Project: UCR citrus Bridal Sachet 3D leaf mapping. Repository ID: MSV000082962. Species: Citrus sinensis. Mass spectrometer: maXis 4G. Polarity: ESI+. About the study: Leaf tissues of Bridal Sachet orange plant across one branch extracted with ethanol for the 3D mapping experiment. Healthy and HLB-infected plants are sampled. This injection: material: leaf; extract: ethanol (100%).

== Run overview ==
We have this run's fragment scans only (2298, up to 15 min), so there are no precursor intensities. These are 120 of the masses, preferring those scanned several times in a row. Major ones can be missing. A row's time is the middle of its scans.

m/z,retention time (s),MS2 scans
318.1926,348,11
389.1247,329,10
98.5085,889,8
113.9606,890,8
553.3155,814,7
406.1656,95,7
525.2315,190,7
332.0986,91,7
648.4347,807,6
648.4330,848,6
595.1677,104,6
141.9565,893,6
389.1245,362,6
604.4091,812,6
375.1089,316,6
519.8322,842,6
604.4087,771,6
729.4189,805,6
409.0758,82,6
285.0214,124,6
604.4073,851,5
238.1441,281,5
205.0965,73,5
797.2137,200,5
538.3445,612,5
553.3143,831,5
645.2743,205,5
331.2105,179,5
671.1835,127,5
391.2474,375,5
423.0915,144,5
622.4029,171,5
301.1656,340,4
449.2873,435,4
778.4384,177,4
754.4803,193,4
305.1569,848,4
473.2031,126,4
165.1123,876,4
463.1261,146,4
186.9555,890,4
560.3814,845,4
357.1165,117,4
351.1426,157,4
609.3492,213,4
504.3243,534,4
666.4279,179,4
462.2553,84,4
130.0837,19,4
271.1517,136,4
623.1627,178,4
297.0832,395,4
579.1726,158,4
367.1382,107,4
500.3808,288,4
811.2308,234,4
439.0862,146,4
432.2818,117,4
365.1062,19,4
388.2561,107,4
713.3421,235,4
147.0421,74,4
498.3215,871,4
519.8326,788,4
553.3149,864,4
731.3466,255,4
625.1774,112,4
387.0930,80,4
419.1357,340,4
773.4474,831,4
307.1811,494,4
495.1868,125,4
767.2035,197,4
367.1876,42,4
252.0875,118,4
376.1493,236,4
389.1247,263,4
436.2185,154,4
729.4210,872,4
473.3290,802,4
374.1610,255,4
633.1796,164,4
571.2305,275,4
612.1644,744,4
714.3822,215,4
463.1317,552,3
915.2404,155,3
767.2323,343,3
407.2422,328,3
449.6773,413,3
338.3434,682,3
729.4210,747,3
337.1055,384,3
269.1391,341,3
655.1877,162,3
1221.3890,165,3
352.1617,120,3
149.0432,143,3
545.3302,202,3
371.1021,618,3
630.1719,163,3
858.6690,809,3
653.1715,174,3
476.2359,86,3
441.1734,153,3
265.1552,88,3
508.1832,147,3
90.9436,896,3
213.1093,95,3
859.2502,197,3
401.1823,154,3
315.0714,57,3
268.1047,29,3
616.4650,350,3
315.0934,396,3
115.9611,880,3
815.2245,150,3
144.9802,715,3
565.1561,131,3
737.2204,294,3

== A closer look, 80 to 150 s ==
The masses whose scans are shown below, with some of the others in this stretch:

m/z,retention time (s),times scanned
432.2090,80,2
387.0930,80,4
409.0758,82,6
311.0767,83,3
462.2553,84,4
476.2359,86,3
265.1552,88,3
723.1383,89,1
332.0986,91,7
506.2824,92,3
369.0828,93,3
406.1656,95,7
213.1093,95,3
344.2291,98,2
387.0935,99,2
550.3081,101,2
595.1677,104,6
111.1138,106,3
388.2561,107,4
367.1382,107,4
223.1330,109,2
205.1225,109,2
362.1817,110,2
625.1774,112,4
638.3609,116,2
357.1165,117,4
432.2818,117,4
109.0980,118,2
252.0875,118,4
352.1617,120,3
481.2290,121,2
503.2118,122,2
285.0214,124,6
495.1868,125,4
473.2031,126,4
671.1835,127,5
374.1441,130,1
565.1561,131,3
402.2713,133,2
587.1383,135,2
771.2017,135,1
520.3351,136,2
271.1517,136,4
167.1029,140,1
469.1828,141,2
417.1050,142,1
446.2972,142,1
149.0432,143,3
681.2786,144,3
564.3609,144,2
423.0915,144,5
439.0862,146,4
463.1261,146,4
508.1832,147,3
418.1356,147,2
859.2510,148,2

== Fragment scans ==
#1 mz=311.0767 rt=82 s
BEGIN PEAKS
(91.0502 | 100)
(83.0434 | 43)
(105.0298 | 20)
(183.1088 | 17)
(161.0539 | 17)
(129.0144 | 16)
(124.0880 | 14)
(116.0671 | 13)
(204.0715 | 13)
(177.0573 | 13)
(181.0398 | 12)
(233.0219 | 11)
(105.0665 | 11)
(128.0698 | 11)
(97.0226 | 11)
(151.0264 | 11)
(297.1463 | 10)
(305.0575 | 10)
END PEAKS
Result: Tentative composition C14H15O8+. This scan alone may not settle the call. Much of the strong signal is not assigned to this ion.

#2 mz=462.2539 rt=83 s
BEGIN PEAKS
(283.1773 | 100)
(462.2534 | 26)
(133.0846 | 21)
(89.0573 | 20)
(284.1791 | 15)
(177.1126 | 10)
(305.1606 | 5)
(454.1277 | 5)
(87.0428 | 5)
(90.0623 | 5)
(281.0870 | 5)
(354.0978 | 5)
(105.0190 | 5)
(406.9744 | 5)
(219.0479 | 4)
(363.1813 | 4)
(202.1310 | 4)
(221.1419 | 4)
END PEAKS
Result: The ion is C18H40NO12+. This scan alone may not settle the call.
Peak assignments:
- 87.0428: C4H7O2+
- 105.0190: C3H5O4+
- 133.0846: C6H13O3+
- 177.1126: C8H17O4+
- 219.0479: C8H11O7+
- 462.2534: C18H40NO12+ (precursor)

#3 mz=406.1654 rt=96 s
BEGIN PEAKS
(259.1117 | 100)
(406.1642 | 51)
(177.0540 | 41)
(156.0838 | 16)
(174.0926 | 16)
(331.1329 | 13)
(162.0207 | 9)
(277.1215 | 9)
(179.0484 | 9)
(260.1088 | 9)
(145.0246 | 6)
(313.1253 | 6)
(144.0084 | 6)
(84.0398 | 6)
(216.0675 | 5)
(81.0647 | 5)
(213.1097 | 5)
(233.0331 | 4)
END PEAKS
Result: Tentative composition C24H24NO5+. This scan alone may not settle the call.
Peak assignments:
- 177.0540: C10H9O3+
- 179.0484: C13H7O+
- 213.1097: C11H17O4+
- 259.1117: C19H15O+
- 277.1215: C19H17O2+
- 331.1329: C22H19O3+
- 406.1642: C24H24NO5+ (precursor)

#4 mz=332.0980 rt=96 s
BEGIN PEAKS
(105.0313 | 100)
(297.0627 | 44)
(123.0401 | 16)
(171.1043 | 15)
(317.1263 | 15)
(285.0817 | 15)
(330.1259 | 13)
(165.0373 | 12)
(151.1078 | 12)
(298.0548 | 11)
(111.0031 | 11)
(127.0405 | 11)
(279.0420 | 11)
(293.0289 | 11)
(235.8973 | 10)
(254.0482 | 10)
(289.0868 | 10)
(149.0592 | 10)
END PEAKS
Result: The ion is C13H18NO9+. This scan alone may not settle the call. Much of the strong signal is not assigned to this ion.

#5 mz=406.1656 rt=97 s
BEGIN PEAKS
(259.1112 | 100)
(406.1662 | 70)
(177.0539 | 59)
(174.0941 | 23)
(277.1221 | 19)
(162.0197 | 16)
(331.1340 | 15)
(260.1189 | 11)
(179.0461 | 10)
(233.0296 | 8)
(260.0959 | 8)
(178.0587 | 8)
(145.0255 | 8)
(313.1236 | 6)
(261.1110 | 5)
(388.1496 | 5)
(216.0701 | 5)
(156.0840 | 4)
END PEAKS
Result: Tentative composition C24H24NO5+. This scan alone may not settle the call.
Peak assignments:
- 177.0539: C10H9O3+
- 259.1112: C19H15O+
- 261.1110: C15H17O4+
- 277.1221: C19H17O2+
- 313.1236: C22H17O2+
- 331.1340: C22H19O3+
- 388.1496: C24H22NO4+
- 406.1662: C24H24NO5+ (precursor)

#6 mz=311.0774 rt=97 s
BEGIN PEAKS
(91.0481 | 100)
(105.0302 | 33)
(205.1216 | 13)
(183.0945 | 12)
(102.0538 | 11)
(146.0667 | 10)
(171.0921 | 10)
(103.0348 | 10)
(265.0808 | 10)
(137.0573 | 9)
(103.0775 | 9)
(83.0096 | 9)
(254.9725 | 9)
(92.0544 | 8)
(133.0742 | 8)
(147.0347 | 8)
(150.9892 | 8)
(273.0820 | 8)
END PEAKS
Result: Tentative composition C14H15O8+. This scan alone may not settle the call. Much of the strong signal is not assigned to this ion.

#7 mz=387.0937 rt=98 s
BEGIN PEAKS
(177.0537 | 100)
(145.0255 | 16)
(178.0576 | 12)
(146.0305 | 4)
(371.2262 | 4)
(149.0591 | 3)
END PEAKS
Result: C16H19O11+; most likely C16H18O11 as [M+H]+. No structure assigned. This scan alone may not settle the call.
Chance of each structure for C16H18O11 [M+H]+:
- O-Feruloylgalactaric acid, COc1cc(C=CC(=O)OC(C(=O)O)C(O)C(O)C(O)C(=O)O)ccc1O 23%
- not listed 77%
Peak assignments:
- 177.0537: C10H9O3+

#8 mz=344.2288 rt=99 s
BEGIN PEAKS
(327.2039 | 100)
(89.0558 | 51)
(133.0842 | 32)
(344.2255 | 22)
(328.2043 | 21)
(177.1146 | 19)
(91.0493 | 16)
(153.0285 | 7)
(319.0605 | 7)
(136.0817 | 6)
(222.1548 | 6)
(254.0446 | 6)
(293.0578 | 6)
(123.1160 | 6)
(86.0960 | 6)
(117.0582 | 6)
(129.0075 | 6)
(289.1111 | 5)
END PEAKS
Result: The ion is C14H34NO8+. This scan alone may not settle the call.

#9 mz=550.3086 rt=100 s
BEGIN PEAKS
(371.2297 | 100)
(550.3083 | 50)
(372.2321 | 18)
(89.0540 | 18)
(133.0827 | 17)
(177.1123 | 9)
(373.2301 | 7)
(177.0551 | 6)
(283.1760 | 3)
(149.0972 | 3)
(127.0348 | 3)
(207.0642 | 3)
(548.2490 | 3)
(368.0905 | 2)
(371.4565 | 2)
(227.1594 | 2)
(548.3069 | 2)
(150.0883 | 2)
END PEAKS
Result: The ion is C22H48NO14+. This scan alone may not settle the call.
Peak assignments:
- 177.0551: C10H9O3+
- 177.1123: C8H17O4+
- 550.3083: C22H48NO14+ (precursor)

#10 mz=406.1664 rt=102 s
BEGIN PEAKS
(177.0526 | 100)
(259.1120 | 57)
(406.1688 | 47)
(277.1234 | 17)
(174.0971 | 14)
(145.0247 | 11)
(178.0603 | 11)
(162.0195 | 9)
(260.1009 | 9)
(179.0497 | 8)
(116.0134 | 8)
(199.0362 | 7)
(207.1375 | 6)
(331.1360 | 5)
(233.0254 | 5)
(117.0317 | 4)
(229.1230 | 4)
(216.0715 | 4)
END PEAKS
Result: Tentative composition C24H24NO5+. This scan alone may not settle the call.
Peak assignments:
- 117.0317: C8H5O+
- 177.0526: C10H9O3+
- 179.0497: C13H7O+
- 229.1230: C15H17O2+
- 259.1120: C19H15O+
- 277.1234: C19H17O2+

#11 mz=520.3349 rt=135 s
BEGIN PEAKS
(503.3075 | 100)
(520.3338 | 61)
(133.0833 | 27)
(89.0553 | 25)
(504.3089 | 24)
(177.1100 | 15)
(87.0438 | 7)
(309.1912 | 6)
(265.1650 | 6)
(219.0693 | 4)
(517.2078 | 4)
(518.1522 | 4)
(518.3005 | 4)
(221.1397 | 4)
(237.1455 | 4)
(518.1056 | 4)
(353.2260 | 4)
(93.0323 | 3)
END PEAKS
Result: Likely undecaethylene glycol, OCCOCCOCCOCCOCCOCCOCCOCCOCCOCCOCCO (C22H46O12, [M+NH4]+). This scan alone may not settle the call.
Chance of each structure for C22H46O12 [M+NH4]+:
- undecaethylene glycol, OCCOCCOCCOCCOCCOCCOCCOCCOCCOCCOCCO 83%
- not listed 17%
Peak assignments:
- 87.0438: C4H7O2+
- 177.1100: C8H17O4+
- 237.1455: C14H21O3+
- 265.1650: C12H25O6+
- 503.3075: C22H47O12+
- 520.3338: C22H50NO12+ (precursor)

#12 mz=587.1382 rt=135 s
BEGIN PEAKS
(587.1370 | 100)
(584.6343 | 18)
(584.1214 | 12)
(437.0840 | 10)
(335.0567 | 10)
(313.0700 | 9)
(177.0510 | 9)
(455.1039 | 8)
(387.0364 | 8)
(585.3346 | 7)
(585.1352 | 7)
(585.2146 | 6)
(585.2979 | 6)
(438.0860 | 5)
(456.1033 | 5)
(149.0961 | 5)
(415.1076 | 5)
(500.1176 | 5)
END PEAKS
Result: The ion is C26H28NaO14+. This scan alone may not settle the call.
Peak assignments:
- 149.0961: C10H13O+
- 177.0510: C8H10NaO3+
- 387.0364: C18H11O10+
- 587.1370: C26H28NaO14+ (precursor)

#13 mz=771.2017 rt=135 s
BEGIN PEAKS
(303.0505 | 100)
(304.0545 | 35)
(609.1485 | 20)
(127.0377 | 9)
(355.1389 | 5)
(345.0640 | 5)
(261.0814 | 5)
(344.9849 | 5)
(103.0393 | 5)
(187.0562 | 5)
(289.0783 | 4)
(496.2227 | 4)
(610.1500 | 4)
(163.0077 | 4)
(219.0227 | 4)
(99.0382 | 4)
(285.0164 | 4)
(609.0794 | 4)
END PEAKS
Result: Tentative composition C33H39O21+.
Peak assignments:
- 103.0393: C4H7O3+
- 127.0377: C6H7O3+
- 261.0814: C7H17O10+
- 303.0505: C15H11O7+
- 345.0640: C10H17O13+
- 355.1389: C17H23O8+

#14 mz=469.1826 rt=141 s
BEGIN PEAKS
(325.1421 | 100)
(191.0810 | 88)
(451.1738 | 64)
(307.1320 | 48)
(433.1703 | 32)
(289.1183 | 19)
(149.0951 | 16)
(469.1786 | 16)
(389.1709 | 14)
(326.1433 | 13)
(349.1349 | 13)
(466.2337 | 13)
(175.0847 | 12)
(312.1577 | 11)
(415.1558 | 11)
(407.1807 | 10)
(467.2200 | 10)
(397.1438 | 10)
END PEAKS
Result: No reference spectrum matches. Formula: undetermined. Neutral losses: H2O to 451.1738, C6H10O5 to 307.1320, C6H12O6 to 289.1183.

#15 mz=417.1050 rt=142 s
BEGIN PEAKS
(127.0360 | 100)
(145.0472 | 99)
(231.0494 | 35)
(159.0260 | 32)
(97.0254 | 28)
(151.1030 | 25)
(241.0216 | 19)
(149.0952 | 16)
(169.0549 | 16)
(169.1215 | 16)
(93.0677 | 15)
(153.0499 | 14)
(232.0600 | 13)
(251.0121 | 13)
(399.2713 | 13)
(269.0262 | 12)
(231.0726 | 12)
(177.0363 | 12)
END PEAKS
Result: The ion is C17H21O12+. This scan alone may not settle the call. Much of the strong signal is not assigned to this ion.

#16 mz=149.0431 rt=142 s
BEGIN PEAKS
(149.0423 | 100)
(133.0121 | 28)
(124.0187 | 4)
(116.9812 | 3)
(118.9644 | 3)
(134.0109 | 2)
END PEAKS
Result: Tentative composition C5H9O5+. This scan alone may not settle the call.
Chance of each structure for C5H8O5 [M+H]+:
- Ribono-1,4-lactone, O=C1OC(CO)C(O)C1O 20%
- not listed 80%
Peak assignments:
- 133.0121: C4H5O5+
- 149.0423: C5H9O5+ (precursor)

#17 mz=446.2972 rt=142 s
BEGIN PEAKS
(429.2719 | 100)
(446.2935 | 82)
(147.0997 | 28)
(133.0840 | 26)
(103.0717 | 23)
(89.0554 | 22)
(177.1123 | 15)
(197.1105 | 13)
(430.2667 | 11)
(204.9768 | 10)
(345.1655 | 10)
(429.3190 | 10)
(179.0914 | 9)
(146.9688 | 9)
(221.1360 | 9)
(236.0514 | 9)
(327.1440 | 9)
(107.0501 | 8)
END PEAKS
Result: C19H44NO10+; most likely C19H40O10 as [M+NH4]+. No structure assigned. This scan alone may not settle the call.
Chance of each structure for C19H40O10 [M+NH4]+:
- nonaethylene glycol monomethyl ether, COCCOCCOCCOCCOCCOCCOCCOCCOCCO 42%
- not listed 58%
Peak assignments:
- 107.0501: C7H7O+
- 133.0840: C6H13O3+
- 147.0997: C7H15O3+
- 177.1123: C8H17O4+
- 179.0914: C7H15O5+
- 221.1360: C10H21O5+
- 429.2719: C19H41O10+
- 430.2667: C18H40NO10+
- 446.2935: C19H44NO10+ (precursor)

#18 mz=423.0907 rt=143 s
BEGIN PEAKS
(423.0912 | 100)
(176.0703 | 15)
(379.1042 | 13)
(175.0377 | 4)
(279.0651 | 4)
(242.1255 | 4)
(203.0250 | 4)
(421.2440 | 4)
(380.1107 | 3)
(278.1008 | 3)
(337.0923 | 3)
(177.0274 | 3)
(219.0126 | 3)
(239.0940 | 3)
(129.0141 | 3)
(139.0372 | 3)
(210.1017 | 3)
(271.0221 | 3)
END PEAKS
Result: Tentative composition C17H20NaO11+. This scan alone may not settle the call.

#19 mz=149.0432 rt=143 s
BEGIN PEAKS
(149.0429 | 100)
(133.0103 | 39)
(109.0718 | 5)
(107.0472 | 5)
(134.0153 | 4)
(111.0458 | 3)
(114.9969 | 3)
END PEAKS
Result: Tentative composition C5H9O5+. This scan alone may not settle the call.

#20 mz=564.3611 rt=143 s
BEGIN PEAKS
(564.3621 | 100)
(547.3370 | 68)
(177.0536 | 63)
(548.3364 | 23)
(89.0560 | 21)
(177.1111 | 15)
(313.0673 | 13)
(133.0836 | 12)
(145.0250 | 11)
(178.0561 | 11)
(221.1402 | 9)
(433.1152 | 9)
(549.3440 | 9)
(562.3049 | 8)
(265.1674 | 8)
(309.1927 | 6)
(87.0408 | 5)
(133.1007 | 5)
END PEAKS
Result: Tentative composition C24H54NO13+. This scan alone may not settle the call.

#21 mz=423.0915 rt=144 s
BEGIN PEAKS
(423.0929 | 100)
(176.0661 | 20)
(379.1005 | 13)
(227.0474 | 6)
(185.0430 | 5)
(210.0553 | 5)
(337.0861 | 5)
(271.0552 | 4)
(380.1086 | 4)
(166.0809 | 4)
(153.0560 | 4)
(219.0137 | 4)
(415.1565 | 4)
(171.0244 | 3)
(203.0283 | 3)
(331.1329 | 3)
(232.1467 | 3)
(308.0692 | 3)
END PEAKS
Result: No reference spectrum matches. Formula candidates: C13H20N4O10P+ 0.17. Neutral losses: CO2 to 379.1005.

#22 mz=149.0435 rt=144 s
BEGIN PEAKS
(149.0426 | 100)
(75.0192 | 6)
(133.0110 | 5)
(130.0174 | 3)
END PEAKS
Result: Tentative composition C4H6N4NaO+. This scan alone may not settle the call.

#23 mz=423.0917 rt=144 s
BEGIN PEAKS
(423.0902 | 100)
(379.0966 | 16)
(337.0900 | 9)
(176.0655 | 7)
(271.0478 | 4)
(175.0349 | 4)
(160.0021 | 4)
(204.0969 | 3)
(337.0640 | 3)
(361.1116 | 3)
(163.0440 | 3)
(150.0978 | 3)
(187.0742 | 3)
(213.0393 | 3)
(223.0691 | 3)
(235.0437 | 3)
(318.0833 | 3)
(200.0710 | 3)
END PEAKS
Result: Tentative composition C17H20NaO11+. This scan alone may not settle the call.

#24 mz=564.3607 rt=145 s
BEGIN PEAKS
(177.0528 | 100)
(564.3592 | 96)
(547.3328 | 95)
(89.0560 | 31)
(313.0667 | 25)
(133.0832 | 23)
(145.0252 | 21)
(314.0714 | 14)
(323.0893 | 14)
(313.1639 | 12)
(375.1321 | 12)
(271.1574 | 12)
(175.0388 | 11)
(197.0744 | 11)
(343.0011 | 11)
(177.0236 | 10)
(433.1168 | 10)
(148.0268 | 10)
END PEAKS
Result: Likely dodecaethylene glycol, OCCOCCOCCOCCOCCOCCOCCOCCOCCOCCOCCOCCO (C24H50O13, [M+NH4]+). This scan alone may not settle the call.
Chance of each structure for C24H50O13 [M+NH4]+:
- dodecaethylene glycol, OCCOCCOCCOCCOCCOCCOCCOCCOCCOCCOCCOCCO 78%
- not listed 22%
Peak assignments:
- 175.0388: C10H7O3+
- 177.0528: C10H9O3+
- 547.3328: C24H51O13+
- 564.3592: C24H54NO13+ (precursor)

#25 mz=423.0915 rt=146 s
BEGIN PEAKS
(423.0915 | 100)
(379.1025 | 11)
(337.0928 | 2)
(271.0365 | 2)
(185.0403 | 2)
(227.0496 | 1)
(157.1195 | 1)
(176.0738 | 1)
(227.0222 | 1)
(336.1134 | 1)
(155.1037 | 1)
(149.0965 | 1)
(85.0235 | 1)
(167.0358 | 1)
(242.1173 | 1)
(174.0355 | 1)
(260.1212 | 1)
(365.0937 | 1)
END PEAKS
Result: Tentative composition C17H20NaO11+. This scan alone may not settle the call.

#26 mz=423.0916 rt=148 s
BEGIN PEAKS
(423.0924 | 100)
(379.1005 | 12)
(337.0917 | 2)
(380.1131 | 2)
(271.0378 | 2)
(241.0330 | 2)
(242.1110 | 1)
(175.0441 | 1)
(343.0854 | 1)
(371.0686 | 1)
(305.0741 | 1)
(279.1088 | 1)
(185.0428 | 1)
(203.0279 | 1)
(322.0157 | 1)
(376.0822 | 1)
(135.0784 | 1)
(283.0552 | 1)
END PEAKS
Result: C17H20NaO11+; most likely C17H20O11 as [M+Na]+. No structure assigned. This scan alone may not settle the call.
Peak assignments:
- 283.0552: C14H12NaO5+
- 337.0917: C16H17O8+
- 379.1005: C16H20NaO9+
- 423.0924: C17H20NaO11+ (precursor)

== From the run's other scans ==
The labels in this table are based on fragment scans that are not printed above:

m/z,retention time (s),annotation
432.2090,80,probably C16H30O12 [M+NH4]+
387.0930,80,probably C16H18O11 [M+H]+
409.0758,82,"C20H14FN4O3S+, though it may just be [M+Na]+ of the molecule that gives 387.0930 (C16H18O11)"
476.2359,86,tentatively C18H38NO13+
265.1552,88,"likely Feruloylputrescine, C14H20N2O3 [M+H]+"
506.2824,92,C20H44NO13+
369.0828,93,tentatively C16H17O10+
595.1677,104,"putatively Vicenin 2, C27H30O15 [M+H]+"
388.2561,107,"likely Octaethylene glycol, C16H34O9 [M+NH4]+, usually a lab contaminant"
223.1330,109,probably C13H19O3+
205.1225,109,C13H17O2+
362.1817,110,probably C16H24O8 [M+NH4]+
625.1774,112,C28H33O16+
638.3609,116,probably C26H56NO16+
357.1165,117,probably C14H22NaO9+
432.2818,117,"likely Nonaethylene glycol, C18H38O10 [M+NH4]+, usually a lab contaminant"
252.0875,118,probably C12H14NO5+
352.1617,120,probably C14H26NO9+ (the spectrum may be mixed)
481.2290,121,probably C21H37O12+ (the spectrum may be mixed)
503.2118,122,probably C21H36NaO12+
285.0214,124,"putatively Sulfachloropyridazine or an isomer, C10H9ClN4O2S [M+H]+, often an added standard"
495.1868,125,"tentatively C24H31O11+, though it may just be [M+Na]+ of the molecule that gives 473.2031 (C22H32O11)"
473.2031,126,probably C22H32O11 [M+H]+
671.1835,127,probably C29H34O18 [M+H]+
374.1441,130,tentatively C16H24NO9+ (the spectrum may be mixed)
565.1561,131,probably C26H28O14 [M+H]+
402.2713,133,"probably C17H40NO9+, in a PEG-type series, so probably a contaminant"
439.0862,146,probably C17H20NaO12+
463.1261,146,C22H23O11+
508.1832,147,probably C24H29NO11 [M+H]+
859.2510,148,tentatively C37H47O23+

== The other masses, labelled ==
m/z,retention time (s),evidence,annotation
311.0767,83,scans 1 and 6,tentatively C14H15O8+ (the spectrum may be mixed)
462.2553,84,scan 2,probably C18H40NO12+
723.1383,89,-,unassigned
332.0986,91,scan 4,probably C13H18NO9+ (the spectrum may be mixed)
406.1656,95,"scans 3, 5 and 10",tentatively C24H24NO5+
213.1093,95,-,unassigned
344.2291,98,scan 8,probably C14H34NO8+
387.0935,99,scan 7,probably C16H18O11 [M+H]+
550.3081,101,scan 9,probably C22H48NO14+
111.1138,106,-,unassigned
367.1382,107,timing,probably [M+Na]+ of the molecule that gives 362.1817 (C16H24O8)
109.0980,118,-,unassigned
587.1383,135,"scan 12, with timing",probably [M+Na]+ of the molecule that gives 565.1561 (C26H28O14)
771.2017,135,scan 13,tentatively C33H39O21+
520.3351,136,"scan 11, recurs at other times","likely undecaethylene glycol, C22H46O12 [M+NH4]+, usually a lab contaminant (perhaps background, or a peak's tail)"
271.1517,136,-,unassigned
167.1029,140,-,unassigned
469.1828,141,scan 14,unassigned
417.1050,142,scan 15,probably C17H21O12+ (the spectrum may be mixed)
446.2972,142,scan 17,"probably C19H40O10 [M+NH4]+, in a PEG-type series, so probably a contaminant"
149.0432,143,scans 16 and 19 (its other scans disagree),tentatively C5H9O5+
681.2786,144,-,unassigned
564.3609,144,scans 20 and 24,"likely dodecaethylene glycol, C24H50O13 [M+NH4]+, usually a lab contaminant"
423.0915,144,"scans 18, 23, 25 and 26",probably C17H20O11 [M+Na]+
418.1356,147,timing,probably [M+NH4]+ of the molecule that gives 423.0915 (C17H20O11)

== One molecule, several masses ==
- At 110 s, 2 masses probably come from one molecule, C16H24O8: 362.1817 [M+NH4]+ and 367.1382 [M+Na]+.
- At 131 s, 2 masses probably come from one molecule, C26H28O14: 565.1561 [M+H]+ and 587.1383 [M+Na]+.
- At 144 s, 2 masses probably come from one molecule, C17H20O11: 423.0915 [M+Na]+ and 418.1356 [M+NH4]+.